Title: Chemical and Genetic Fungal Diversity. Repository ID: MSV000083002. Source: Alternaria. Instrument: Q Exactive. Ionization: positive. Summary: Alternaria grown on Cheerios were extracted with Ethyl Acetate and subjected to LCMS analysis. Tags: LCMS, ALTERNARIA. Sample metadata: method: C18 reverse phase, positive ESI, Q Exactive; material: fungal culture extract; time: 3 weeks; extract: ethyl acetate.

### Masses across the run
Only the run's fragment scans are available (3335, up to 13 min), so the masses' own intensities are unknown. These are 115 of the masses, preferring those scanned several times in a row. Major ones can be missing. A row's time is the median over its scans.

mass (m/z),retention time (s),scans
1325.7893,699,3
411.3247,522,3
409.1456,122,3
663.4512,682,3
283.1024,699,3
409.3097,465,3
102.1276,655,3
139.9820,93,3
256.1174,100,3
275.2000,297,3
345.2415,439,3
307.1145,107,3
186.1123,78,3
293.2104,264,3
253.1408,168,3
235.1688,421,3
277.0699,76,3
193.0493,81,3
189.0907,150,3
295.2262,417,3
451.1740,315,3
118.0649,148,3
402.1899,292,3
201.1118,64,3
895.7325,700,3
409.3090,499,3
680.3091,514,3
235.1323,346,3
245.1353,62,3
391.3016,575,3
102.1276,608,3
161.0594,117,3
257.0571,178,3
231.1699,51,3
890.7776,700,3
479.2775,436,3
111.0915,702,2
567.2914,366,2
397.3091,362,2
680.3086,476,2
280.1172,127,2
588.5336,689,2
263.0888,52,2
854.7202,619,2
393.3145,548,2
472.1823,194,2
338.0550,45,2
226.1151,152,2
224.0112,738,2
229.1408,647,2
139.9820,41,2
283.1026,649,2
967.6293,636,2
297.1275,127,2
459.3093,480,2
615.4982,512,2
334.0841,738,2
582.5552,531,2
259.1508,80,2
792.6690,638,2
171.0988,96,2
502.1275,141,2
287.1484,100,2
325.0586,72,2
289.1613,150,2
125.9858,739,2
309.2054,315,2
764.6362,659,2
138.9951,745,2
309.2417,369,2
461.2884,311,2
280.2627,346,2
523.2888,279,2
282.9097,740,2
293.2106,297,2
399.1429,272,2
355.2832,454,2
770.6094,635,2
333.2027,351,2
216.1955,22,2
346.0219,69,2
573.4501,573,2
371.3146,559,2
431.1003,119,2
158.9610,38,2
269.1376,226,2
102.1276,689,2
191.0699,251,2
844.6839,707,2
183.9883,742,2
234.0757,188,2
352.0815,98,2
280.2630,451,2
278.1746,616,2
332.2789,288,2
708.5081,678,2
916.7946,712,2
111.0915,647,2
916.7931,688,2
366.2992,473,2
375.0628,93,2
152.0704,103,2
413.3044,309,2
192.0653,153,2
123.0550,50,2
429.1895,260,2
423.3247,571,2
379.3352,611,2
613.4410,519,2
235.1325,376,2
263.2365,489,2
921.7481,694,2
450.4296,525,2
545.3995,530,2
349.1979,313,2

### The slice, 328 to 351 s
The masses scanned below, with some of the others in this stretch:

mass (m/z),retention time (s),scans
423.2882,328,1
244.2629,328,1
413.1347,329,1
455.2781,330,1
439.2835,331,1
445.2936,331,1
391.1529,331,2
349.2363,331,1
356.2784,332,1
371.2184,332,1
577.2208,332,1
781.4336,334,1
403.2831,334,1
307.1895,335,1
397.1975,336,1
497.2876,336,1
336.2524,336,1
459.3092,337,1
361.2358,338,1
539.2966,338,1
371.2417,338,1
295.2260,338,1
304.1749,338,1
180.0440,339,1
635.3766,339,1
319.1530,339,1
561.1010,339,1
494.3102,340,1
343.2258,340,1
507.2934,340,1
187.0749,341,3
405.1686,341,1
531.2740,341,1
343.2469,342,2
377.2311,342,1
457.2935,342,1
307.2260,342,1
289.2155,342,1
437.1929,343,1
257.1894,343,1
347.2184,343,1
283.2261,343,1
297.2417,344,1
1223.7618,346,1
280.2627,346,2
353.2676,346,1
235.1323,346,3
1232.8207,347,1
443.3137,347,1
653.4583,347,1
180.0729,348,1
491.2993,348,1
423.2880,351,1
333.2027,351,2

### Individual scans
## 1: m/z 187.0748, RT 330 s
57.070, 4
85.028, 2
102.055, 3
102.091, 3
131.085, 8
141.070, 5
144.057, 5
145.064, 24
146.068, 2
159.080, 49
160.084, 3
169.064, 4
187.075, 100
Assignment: Ion formula C12H11O2+; adduct and structure open.
Fragment ions: m/z 187.075 C12H11O2+ (precursor); m/z 169.064 C12H9O+; m/z 159.080 C11H11O+; m/z 145.064 C10H9O+; m/z 144.057 C10H8O+•; m/z 141.070 C11H9+; m/z 131.085 C10H11+

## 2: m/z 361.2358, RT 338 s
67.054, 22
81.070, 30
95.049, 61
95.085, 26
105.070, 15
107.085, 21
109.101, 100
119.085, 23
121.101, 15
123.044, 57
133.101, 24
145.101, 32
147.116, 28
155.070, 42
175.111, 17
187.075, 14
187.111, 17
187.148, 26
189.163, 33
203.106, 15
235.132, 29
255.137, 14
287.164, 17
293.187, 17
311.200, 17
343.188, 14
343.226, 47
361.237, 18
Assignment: Ion formula C22H33O4+; adduct and structure open. Class: Prenol lipids.
Fragment ions: m/z 361.237 C22H33O4+ (precursor); m/z 343.226 C22H31O3+; m/z 311.200 C21H27O2+; m/z 287.164 C18H23O3+; m/z 235.132 C14H19O3+; m/z 203.106 C13H15O2+; m/z 189.163 C14H21+; m/z 187.148 C14H19+; m/z 187.111 C13H15O+; m/z 187.075 C12H11O2+; m/z 175.111 C12H15O+; m/z 155.070 C8H11O3+; m/z 147.116 C11H15+; m/z 145.101 C11H13+; m/z 133.101 C10H13+; m/z 123.044 C7H7O2+; m/z 121.101 C9H13+; m/z 119.085 C9H11+; m/z 109.101 C8H13+; m/z 107.085 C8H11+; m/z 105.070 C8H9+; m/z 95.085 C7H11+; m/z 95.049 C6H7O+; m/z 81.070 C6H9+; m/z 67.054 C5H7+

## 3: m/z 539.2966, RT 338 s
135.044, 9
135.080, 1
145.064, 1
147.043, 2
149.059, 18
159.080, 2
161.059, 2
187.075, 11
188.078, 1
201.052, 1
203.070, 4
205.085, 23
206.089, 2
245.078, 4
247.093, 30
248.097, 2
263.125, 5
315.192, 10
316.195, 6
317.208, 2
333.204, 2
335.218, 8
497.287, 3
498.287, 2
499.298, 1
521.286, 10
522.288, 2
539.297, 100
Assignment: Ion C30H44NaO7+, likely [M+Na]+ of C30H44O7; structure open.
Fragment ions: m/z 539.297 C30H44NaO7+ (precursor); m/z 521.286 C30H42NaO6+; m/z 497.287 C28H42NaO6+; m/z 335.218 C18H32NaO4+; m/z 317.208 C18H30NaO3+; m/z 315.192 C18H28NaO3+; m/z 263.125 C13H20NaO4+; m/z 247.093 C12H16NaO4+; m/z 245.078 C12H14NaO4+; m/z 205.085 C12H13O3+; m/z 203.070 C12H11O3+; m/z 201.052 C10H10NaO3+; m/z 187.075 C12H11O2+; m/z 161.059 C10H9O2+; m/z 159.080 C11H11O+; m/z 149.059 C9H9O2+; m/z 147.043 C9H7O2+; m/z 145.064 C10H9O+; m/z 135.080 C9H11O+; m/z 135.044 C8H7O2+

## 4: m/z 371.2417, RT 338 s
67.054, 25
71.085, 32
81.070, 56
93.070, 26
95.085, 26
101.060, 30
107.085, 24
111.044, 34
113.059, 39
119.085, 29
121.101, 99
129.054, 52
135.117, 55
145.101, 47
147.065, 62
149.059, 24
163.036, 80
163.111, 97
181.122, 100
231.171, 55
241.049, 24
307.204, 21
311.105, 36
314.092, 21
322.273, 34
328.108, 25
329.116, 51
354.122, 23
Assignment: Best ion formula, uncertain: C20H35O6+.
Fragment ions: m/z 181.122 C11H17O2+; m/z 163.111 C11H15O+; m/z 149.059 C9H9O2+; m/z 147.065 C6H11O4+; m/z 145.101 C11H13+; m/z 135.117 C10H15+; m/z 129.054 C6H9O3+; m/z 121.101 C9H13+; m/z 119.085 C9H11+; m/z 113.059 C6H9O2+; m/z 111.044 C6H7O2+; m/z 107.085 C8H11+; m/z 101.060 C5H9O2+; m/z 95.085 C7H11+; m/z 93.070 C7H9+; m/z 81.070 C6H9+; m/z 71.085 C5H11+; m/z 67.054 C5H7+

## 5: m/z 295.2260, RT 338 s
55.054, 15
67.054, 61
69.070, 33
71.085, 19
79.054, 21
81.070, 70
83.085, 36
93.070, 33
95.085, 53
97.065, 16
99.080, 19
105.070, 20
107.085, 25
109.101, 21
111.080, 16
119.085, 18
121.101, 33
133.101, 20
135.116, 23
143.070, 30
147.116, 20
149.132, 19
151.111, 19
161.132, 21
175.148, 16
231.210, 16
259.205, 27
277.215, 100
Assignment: Ion formula C18H31O3+; adduct and structure open.
Fragment ions: m/z 277.215 C18H29O2+; m/z 259.205 C18H27O+; m/z 231.210 C17H27+; m/z 175.148 C13H19+; m/z 161.132 C12H17+; m/z 151.111 C10H15O+; m/z 149.132 C11H17+; m/z 147.116 C11H15+; m/z 143.070 C7H11O3+; m/z 135.116 C10H15+; m/z 133.101 C10H13+; m/z 121.101 C9H13+; m/z 119.085 C9H11+; m/z 111.080 C7H11O+; m/z 109.101 C8H13+; m/z 107.085 C8H11+; m/z 105.070 C8H9+; m/z 99.080 C6H11O+; m/z 97.065 C6H9O+; m/z 95.085 C7H11+; m/z 93.070 C7H9+; m/z 83.085 C6H11+; m/z 81.070 C6H9+; m/z 79.054 C6H7+; m/z 71.085 C5H11+; m/z 69.070 C5H9+; m/z 67.054 C5H7+; m/z 55.054 C4H7+

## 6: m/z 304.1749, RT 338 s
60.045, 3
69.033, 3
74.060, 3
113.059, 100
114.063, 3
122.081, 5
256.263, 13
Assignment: Tentatively C=C(C)C(=O)OCCOCCOCCOC(=O)C(=C)C or a related isomer (C14H22O6, [M+NH4]+). Class: Carboxylic acids and derivatives.
Fragment ions: m/z 113.059 C6H9O2+
Possible structures for C14H22O6 [M+NH4]+ (probability): 42% C=C(C)C(=O)OCCOCCOCCOC(=O)C(=C)C; 58% not listed

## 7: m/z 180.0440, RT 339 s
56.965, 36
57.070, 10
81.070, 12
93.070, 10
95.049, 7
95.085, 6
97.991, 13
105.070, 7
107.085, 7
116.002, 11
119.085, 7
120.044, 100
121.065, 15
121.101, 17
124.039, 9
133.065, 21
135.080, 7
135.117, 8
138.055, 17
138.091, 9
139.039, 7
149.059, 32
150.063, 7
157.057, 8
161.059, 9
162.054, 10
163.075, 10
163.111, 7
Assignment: Fragments with one fitting formula: 105.070 C8H9+, 57.070 C4H9+.

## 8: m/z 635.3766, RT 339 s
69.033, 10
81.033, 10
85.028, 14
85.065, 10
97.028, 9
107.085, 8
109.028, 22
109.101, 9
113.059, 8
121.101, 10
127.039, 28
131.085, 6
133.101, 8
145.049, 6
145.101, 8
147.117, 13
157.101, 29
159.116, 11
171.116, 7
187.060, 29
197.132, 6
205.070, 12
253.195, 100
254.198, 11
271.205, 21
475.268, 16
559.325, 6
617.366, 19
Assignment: Ion C35H55O10+, likely [M+H]+ of C35H54O10; structure open. Class: Steroids and steroid derivatives.
Fragment ions: m/z 617.366 C35H53O9+; m/z 559.325 C32H47O8+; m/z 475.268 C27H39O7+; m/z 271.205 C19H27O+; m/z 253.195 C19H25+; m/z 205.070 C8H13O6+; m/z 197.132 C15H17+; m/z 187.060 C8H11O5+; m/z 171.116 C13H15+; m/z 159.116 C12H15+; m/z 157.101 C12H13+; m/z 147.117 C11H15+; m/z 145.101 C11H13+; m/z 145.049 C6H9O4+; m/z 133.101 C10H13+; m/z 131.085 C10H11+; m/z 127.039 C6H7O3+; m/z 121.101 C9H13+; m/z 113.059 C6H9O2+; m/z 109.101 C8H13+; m/z 109.028 C6H5O2+; m/z 107.085 C8H11+; m/z 97.028 C5H5O2+; m/z 85.065 C5H9O+; m/z 85.028 C4H5O2+; m/z 81.033 C5H5O+; m/z 69.033 C4H5O+

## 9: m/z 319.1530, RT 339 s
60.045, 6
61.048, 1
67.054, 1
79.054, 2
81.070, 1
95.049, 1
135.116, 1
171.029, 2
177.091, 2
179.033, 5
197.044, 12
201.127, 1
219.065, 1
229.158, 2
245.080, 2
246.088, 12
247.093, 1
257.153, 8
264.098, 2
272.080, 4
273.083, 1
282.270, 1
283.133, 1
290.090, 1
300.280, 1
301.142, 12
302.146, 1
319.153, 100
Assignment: Ion C18H23O5+, likely [M+H]+ of C18H22O5; structure open.
Fragment ions: m/z 319.153 C18H23O5+ (precursor); m/z 301.142 C18H21O4+; m/z 283.133 C18H19O3+; m/z 264.098 C14H16O5+•; m/z 257.153 C17H21O2+; m/z 246.088 C14H14O4+•; m/z 245.080 C14H13O4+; m/z 229.158 C16H21O+; m/z 219.065 C12H11O4+; m/z 201.127 C14H17O+; m/z 197.044 C9H9O5+; m/z 179.033 C9H7O4+; m/z 177.091 C11H13O2+; m/z 171.029 C7H7O5+; m/z 135.116 C10H15+; m/z 95.049 C6H7O+; m/z 81.070 C6H9+; m/z 79.054 C6H7+; m/z 67.054 C5H7+

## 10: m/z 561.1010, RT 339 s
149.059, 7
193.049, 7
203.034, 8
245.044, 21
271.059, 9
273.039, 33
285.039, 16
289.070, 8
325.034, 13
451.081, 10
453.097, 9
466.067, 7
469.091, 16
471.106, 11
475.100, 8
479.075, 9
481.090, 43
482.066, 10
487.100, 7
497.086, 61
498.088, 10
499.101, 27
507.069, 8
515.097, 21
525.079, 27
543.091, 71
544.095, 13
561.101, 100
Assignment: Ion formula C29H21O12+; adduct and structure open.
Fragment ions: m/z 561.101 C29H21O12+ (precursor); m/z 543.091 C29H19O11+; m/z 525.079 C29H17O10+; m/z 515.097 C28H19O10+; m/z 507.069 C29H15O9+; m/z 499.101 C28H19O9+; m/z 497.086 C28H17O9+; m/z 487.100 C27H19O9+; m/z 481.090 C28H17O8+; m/z 479.075 C28H15O8+; m/z 471.106 C27H19O8+; m/z 469.091 C27H17O8+; m/z 466.067 C27H14O8+•; m/z 453.097 C27H17O7+; m/z 451.081 C27H15O7+; m/z 325.034 C17H9O7+; m/z 289.070 C15H13O6+; m/z 285.039 C15H9O6+; m/z 273.039 C14H9O6+; m/z 271.059 C15H11O5+; m/z 245.044 C13H9O5+; m/z 203.034 C11H7O4+; m/z 193.049 C10H9O4+; m/z 149.059 C9H9O2+

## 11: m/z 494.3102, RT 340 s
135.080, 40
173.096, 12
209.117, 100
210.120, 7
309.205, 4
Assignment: Ion formula C27H44NO7+; adduct and structure open. Class: Benzene and substituted derivatives.
Fragment ions: m/z 309.205 C18H29O4+; m/z 209.117 C12H17O3+; m/z 173.096 C12H13O+; m/z 135.080 C9H11O+

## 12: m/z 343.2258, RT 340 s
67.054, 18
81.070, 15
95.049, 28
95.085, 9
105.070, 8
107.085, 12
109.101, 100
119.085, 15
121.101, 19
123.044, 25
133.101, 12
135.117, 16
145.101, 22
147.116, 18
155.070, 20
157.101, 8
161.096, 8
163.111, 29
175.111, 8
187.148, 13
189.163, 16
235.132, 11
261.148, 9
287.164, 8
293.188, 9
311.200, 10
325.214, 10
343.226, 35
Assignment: Ion formula C22H31O3+; adduct and structure open.
Fragment ions: m/z 343.226 C22H31O3+ (precursor); m/z 311.200 C21H27O2+; m/z 287.164 C18H23O3+; m/z 261.148 C16H21O3+; m/z 235.132 C14H19O3+; m/z 189.163 C14H21+; m/z 187.148 C14H19+; m/z 175.111 C12H15O+; m/z 163.111 C11H15O+; m/z 161.096 C11H13O+; m/z 157.101 C12H13+; m/z 155.070 C8H11O3+; m/z 147.116 C11H15+; m/z 145.101 C11H13+; m/z 135.117 C10H15+; m/z 133.101 C10H13+; m/z 123.044 C7H7O2+; m/z 121.101 C9H13+; m/z 119.085 C9H11+; m/z 109.101 C8H13+; m/z 107.085 C8H11+; m/z 105.070 C8H9+; m/z 95.085 C7H11+; m/z 95.049 C6H7O+; m/z 81.070 C6H9+; m/z 67.054 C5H7+

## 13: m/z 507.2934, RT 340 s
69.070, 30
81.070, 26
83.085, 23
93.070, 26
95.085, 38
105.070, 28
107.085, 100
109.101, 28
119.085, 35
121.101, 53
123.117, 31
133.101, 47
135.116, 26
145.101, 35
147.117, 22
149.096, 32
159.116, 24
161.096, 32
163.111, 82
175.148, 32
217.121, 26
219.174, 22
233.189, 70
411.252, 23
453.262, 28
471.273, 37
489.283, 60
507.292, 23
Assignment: Ion formula C28H43O8+; adduct and structure open.
Fragment ions: m/z 507.292 C28H43O8+ (precursor); m/z 489.283 C28H41O7+; m/z 471.273 C28H39O6+; m/z 453.262 C28H37O5+; m/z 411.252 C26H35O4+; m/z 233.189 C16H25O+; m/z 219.174 C15H23O+; m/z 217.121 C14H17O2+; m/z 175.148 C13H19+; m/z 163.111 C11H15O+; m/z 161.096 C11H13O+; m/z 159.116 C12H15+; m/z 149.096 C10H13O+; m/z 147.117 C11H15+; m/z 145.101 C11H13+; m/z 135.116 C10H15+; m/z 133.101 C10H13+; m/z 123.117 C9H15+; m/z 121.101 C9H13+; m/z 119.085 C9H11+; m/z 109.101 C8H13+; m/z 107.085 C8H11+; m/z 105.070 C8H9+; m/z 95.085 C7H11+; m/z 93.070 C7H9+; m/z 83.085 C6H11+; m/z 81.070 C6H9+; m/z 69.070 C5H9+

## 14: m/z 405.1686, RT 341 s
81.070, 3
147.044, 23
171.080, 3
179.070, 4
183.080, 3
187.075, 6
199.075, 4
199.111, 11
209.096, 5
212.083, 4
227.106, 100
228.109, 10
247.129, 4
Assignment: Ion C25H25O5+, likely [M+H]+ of C25H24O5; structure open.
Fragment ions: m/z 227.106 C15H15O2+; m/z 209.096 C15H13O+; m/z 199.111 C14H15O+; m/z 199.075 C13H11O2+; m/z 187.075 C12H11O2+; m/z 147.044 C9H7O2+

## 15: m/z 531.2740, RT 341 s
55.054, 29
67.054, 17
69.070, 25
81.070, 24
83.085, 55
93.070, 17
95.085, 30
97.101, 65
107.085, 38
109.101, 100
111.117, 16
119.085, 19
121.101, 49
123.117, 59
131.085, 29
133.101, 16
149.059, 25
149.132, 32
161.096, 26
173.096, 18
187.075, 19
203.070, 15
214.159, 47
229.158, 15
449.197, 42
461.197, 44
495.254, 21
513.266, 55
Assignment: Neutral losses: 2 H2O to 495.254. Formula candidates: C21H43N2O13+, score 0.62; C34H35N4O2+, score 0.37. If right, neutral C21H42N2O13, [M+H]+. Under C21H43N2O13+: fragments: 513.266 C21H41N2O12+, 495.254 C21H39N2O11+, 461.197 C16H33N2O13+, 449.197 C15H33N2O13+, 229.158 C16H21O+, 214.159 C15H20N+, 203.070 C12H11O3+, 187.075 C12H11O2+, 173.096 C12H13O+, 161.096 C11H13O+, 149.132 C11H17+, 149.059 C9H9O2+, 133.101 C10H13+, 131.085 C10H11+, 123.117 C9H15+, 121.101 C9H13+, 119.085 C9H11+, 111.117 C8H15+, 109.101 C8H13+, 107.085 C8H11+, 97.101 C7H13+, 95.085 C7H11+, 93.070 C7H9+, 83.085 C6H11+, 81.070 C6H9+, 69.070 C5H9+, 67.054 C5H7+, 55.054 C4H7+.

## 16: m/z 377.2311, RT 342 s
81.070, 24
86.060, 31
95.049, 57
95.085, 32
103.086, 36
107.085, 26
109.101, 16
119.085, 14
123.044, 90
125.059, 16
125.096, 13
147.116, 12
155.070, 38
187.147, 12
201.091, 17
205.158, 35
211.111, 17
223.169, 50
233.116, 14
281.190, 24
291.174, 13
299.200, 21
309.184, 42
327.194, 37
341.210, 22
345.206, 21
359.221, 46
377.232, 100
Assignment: Ion C22H33O5+, likely [M+H]+ of C22H32O5; structure open. Class: Prenol lipids.
Fragment ions: m/z 377.232 C22H33O5+ (precursor); m/z 359.221 C22H31O4+; m/z 345.206 C21H29O4+; m/z 341.210 C22H29O3+; m/z 327.194 C21H27O3+; m/z 309.184 C21H25O2+; m/z 299.200 C20H27O2+; m/z 291.174 C21H23O+; m/z 281.190 C20H25O+; m/z 223.169 C14H23O2+; m/z 205.158 C14H21O+; m/z 201.091 C13H13O2+; m/z 187.147 C14H19+; m/z 155.070 C8H11O3+; m/z 147.116 C11H15+; m/z 125.096 C8H13O+; m/z 125.059 C7H9O2+; m/z 123.044 C7H7O2+; m/z 119.085 C9H11+; m/z 109.101 C8H13+; m/z 107.085 C8H11+; m/z 95.085 C7H11+; m/z 95.049 C6H7O+; m/z 81.070 C6H9+

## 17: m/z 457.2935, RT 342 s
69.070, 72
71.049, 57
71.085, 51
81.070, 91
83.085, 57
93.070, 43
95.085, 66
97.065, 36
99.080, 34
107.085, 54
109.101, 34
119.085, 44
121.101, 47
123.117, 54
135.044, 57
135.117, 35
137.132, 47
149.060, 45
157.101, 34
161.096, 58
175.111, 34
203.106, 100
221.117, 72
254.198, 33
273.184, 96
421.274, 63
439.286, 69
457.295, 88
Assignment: Ion formula C28H41O5+; adduct and structure open.
Fragment ions: m/z 457.295 C28H41O5+ (precursor); m/z 421.274 C28H37O3+; m/z 273.184 C18H25O2+; m/z 221.117 C13H17O3+; m/z 203.106 C13H15O2+; m/z 175.111 C12H15O+; m/z 161.096 C11H13O+; m/z 157.101 C12H13+; m/z 149.060 C9H9O2+; m/z 137.132 C10H17+; m/z 135.117 C10H15+; m/z 135.044 C8H7O2+; m/z 123.117 C9H15+; m/z 121.101 C9H13+; m/z 119.085 C9H11+; m/z 109.101 C8H13+; m/z 107.085 C8H11+; m/z 99.080 C6H11O+; m/z 97.065 C6H9O+; m/z 95.085 C7H11+; m/z 93.070 C7H9+; m/z 83.085 C6H11+; m/z 81.070 C6H9+; m/z 71.085 C5H11+; m/z 71.049 C4H7O+; m/z 69.070 C5H9+

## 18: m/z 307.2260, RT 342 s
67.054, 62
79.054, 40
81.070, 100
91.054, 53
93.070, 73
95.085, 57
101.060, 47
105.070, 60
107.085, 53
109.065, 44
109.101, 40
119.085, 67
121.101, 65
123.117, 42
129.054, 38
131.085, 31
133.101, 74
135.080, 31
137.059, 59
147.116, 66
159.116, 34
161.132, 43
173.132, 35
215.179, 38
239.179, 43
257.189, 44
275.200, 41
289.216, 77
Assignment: Ion formula C19H31O3+; adduct and structure open.
Fragment ions: m/z 289.216 C19H29O2+; m/z 275.200 C18H27O2+; m/z 257.189 C18H25O+; m/z 239.179 C18H23+; m/z 215.179 C16H23+; m/z 173.132 C13H17+; m/z 161.132 C12H17+; m/z 159.116 C12H15+; m/z 147.116 C11H15+; m/z 137.059 C8H9O2+; m/z 135.080 C9H11O+; m/z 133.101 C10H13+; m/z 131.085 C10H11+; m/z 129.054 C6H9O3+; m/z 123.117 C9H15+; m/z 121.101 C9H13+; m/z 119.085 C9H11+; m/z 109.101 C8H13+; m/z 109.065 C7H9O+; m/z 107.085 C8H11+; m/z 105.070 C8H9+; m/z 101.060 C5H9O2+; m/z 95.085 C7H11+; m/z 93.070 C7H9+; m/z 91.054 C7H7+; m/z 81.070 C6H9+; m/z 79.054 C6H7+; m/z 67.054 C5H7+

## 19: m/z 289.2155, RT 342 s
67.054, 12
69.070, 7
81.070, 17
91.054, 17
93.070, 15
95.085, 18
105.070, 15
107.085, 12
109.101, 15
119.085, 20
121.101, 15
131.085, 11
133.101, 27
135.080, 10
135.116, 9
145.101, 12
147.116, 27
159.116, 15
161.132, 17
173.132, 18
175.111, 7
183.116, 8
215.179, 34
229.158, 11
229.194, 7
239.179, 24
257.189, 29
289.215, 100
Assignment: Ion formula C19H29O2+; adduct and structure open.
Fragment ions: m/z 289.215 C19H29O2+ (precursor); m/z 257.189 C18H25O+; m/z 239.179 C18H23+; m/z 229.194 C17H25+; m/z 229.158 C16H21O+; m/z 215.179 C16H23+; m/z 175.111 C12H15O+; m/z 173.132 C13H17+; m/z 161.132 C12H17+; m/z 159.116 C12H15+; m/z 147.116 C11H15+; m/z 145.101 C11H13+; m/z 135.116 C10H15+; m/z 135.080 C9H11O+; m/z 133.101 C10H13+; m/z 131.085 C10H11+; m/z 121.101 C9H13+; m/z 119.085 C9H11+; m/z 109.101 C8H13+; m/z 107.085 C8H11+; m/z 105.070 C8H9+; m/z 95.085 C7H11+; m/z 93.070 C7H9+; m/z 91.054 C7H7+; m/z 81.070 C6H9+; m/z 69.070 C5H9+; m/z 67.054 C5H7+

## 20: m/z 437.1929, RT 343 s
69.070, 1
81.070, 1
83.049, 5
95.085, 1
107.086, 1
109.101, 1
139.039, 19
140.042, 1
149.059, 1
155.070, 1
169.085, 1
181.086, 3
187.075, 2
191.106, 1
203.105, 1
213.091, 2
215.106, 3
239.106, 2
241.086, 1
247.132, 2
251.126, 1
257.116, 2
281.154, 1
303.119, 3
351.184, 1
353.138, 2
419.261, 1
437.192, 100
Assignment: Best ion formula, uncertain: C24H30NaO6+.
Fragment ions: m/z 437.192 C24H30NaO6+ (precursor); m/z 353.138 C21H21O5+; m/z 303.119 C15H20NaO5+; m/z 281.154 C19H21O2+; m/z 257.116 C16H17O3+; m/z 251.126 C12H20NaO4+; m/z 247.132 C15H19O3+; m/z 239.106 C16H15O2+; m/z 215.106 C14H15O2+; m/z 213.091 C14H13O2+; m/z 203.105 C11H16NaO2+; m/z 191.106 C12H15O2+; m/z 187.075 C12H11O2+; m/z 181.086 C10H13O3+; m/z 169.085 C9H13O3+; m/z 155.070 C8H11O3+; m/z 149.059 C9H9O2+; m/z 139.039 C7H7O3+; m/z 107.086 C8H11+; m/z 95.085 C7H11+; m/z 83.049 C5H7O+; m/z 81.070 C6H9+; m/z 69.070 C5H9+

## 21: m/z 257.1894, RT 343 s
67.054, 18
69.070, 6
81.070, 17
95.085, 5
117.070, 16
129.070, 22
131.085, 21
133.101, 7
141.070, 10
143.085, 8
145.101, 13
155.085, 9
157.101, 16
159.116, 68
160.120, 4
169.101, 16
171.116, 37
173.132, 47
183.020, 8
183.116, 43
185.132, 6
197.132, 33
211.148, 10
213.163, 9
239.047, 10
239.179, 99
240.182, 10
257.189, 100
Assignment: Ion formula C18H25O+; adduct and structure open.
Fragment ions: m/z 257.189 C18H25O+ (precursor); m/z 239.179 C18H23+; m/z 213.163 C16H21+; m/z 211.148 C16H19+; m/z 197.132 C15H17+; m/z 185.132 C14H17+; m/z 183.116 C14H15+; m/z 173.132 C13H17+; m/z 171.116 C13H15+; m/z 169.101 C13H13+; m/z 159.116 C12H15+; m/z 157.101 C12H13+; m/z 155.085 C12H11+; m/z 145.101 C11H13+; m/z 143.085 C11H11+; m/z 141.070 C11H9+; m/z 133.101 C10H13+; m/z 131.085 C10H11+; m/z 129.070 C10H9+; m/z 117.070 C9H9+; m/z 95.085 C7H11+; m/z 81.070 C6H9+; m/z 69.070 C5H9+; m/z 67.054 C5H7+

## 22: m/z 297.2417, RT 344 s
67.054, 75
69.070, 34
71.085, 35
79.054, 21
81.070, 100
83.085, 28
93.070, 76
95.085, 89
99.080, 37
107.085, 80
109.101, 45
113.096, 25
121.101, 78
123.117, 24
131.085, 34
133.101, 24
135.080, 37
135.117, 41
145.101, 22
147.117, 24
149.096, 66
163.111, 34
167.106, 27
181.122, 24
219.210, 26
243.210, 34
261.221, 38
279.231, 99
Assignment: Ion formula C18H33O3+; adduct and structure open. A better scan would help confirm this.
Fragment ions: m/z 279.231 C18H31O2+; m/z 261.221 C18H29O+; m/z 243.210 C18H27+; m/z 219.210 C16H27+; m/z 181.122 C11H17O2+; m/z 167.106 C10H15O2+; m/z 163.111 C11H15O+; m/z 149.096 C10H13O+; m/z 147.117 C11H15+; m/z 145.101 C11H13+; m/z 135.117 C10H15+; m/z 135.080 C9H11O+; m/z 133.101 C10H13+; m/z 131.085 C10H11+; m/z 123.117 C9H15+; m/z 121.101 C9H13+; m/z 113.096 C7H13O+; m/z 109.101 C8H13+; m/z 107.085 C8H11+; m/z 99.080 C6H11O+; m/z 95.085 C7H11+; m/z 93.070 C7H9+; m/z 83.085 C6H11+; m/z 81.070 C6H9+; m/z 79.054 C6H7+; m/z 71.085 C5H11+; m/z 69.070 C5H9+; m/z 67.054 C5H7+

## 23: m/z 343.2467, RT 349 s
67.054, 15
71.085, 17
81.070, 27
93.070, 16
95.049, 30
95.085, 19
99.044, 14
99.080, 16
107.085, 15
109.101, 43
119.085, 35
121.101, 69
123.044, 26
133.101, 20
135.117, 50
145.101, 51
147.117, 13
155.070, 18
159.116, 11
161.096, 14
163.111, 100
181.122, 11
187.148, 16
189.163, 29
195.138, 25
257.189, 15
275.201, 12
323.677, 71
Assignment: Ion C19H35O5+, likely [M+H]+ of C19H34O5; structure open.
Fragment ions: m/z 275.201 C18H27O2+; m/z 257.189 C18H25O+; m/z 195.138 C12H19O2+; m/z 187.148 C14H19+; m/z 181.122 C11H17O2+; m/z 163.111 C11H15O+; m/z 161.096 C11H13O+; m/z 159.116 C12H15+; m/z 155.070 C8H11O3+; m/z 147.117 C11H15+; m/z 145.101 C11H13+; m/z 135.117 C10H15+; m/z 133.101 C10H13+; m/z 123.044 C7H7O2+; m/z 121.101 C9H13+; m/z 119.085 C9H11+; m/z 109.101 C8H13+; m/z 107.085 C8H11+; m/z 99.080 C6H11O+; m/z 99.044 C5H7O2+; m/z 95.085 C7H11+; m/z 95.049 C6H7O+; m/z 93.070 C7H9+; m/z 81.070 C6H9+; m/z 71.085 C5H11+; m/z 67.054 C5H7+

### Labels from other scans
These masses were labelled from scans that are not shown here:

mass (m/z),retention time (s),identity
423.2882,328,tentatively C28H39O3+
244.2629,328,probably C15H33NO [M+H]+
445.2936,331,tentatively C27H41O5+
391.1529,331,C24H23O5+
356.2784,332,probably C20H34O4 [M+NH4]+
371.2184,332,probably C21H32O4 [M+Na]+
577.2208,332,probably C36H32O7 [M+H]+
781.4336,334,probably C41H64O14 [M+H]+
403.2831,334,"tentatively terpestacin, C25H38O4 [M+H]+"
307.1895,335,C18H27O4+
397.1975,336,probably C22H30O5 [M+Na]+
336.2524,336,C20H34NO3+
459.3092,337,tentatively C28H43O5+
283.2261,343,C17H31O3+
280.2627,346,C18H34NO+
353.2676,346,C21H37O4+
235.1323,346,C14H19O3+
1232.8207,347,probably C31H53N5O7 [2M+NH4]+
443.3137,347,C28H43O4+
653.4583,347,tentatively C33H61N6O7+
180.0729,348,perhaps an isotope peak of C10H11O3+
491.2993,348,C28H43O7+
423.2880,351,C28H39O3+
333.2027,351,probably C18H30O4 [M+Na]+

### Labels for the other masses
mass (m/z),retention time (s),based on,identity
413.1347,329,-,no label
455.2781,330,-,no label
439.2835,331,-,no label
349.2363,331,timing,probably [M+H]+ of the molecule that gives 371.2184 (C21H32O4)
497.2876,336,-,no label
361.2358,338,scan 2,C22H33O4+
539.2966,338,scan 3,probably C30H44O7 [M+Na]+
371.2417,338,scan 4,tentatively C20H35O6+
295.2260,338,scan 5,C18H31O3+
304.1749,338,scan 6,"tentatively C=C(C)C(=O)OCCOCCOCCOC(=O)C(=C)C or an isomer, C14H22O6 [M+NH4]+, usually a lab contaminant"
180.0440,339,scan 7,no label
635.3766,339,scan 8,probably C35H54O10 [M+H]+
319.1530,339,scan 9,probably C18H22O5 [M+H]+
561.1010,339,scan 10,C29H21O12+
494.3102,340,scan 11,C27H44NO7+
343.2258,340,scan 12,C22H31O3+
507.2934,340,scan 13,C28H43O8+
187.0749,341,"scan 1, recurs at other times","C12H11O2+ (perhaps background, or a peak's tail)"
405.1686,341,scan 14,probably C25H24O5 [M+H]+
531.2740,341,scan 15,no label
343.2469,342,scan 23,probably C19H34O5 [M+H]+
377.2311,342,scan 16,probably C22H32O5 [M+H]+
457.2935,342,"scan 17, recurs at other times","C28H41O5+ (perhaps background, or a peak's tail)"
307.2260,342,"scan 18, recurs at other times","C19H31O3+ (perhaps background, or a peak's tail)"
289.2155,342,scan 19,C19H29O2+
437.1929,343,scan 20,tentatively C24H30NaO6+
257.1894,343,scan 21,C18H25O+
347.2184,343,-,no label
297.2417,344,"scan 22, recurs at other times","probably C18H33O3+ (perhaps background, or a peak's tail)"
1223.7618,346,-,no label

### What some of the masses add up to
- At 332 s, 2 masses probably come from one molecule, C21H32O4: 371.2184 [M+Na]+ and 349.2363 [M+H]+.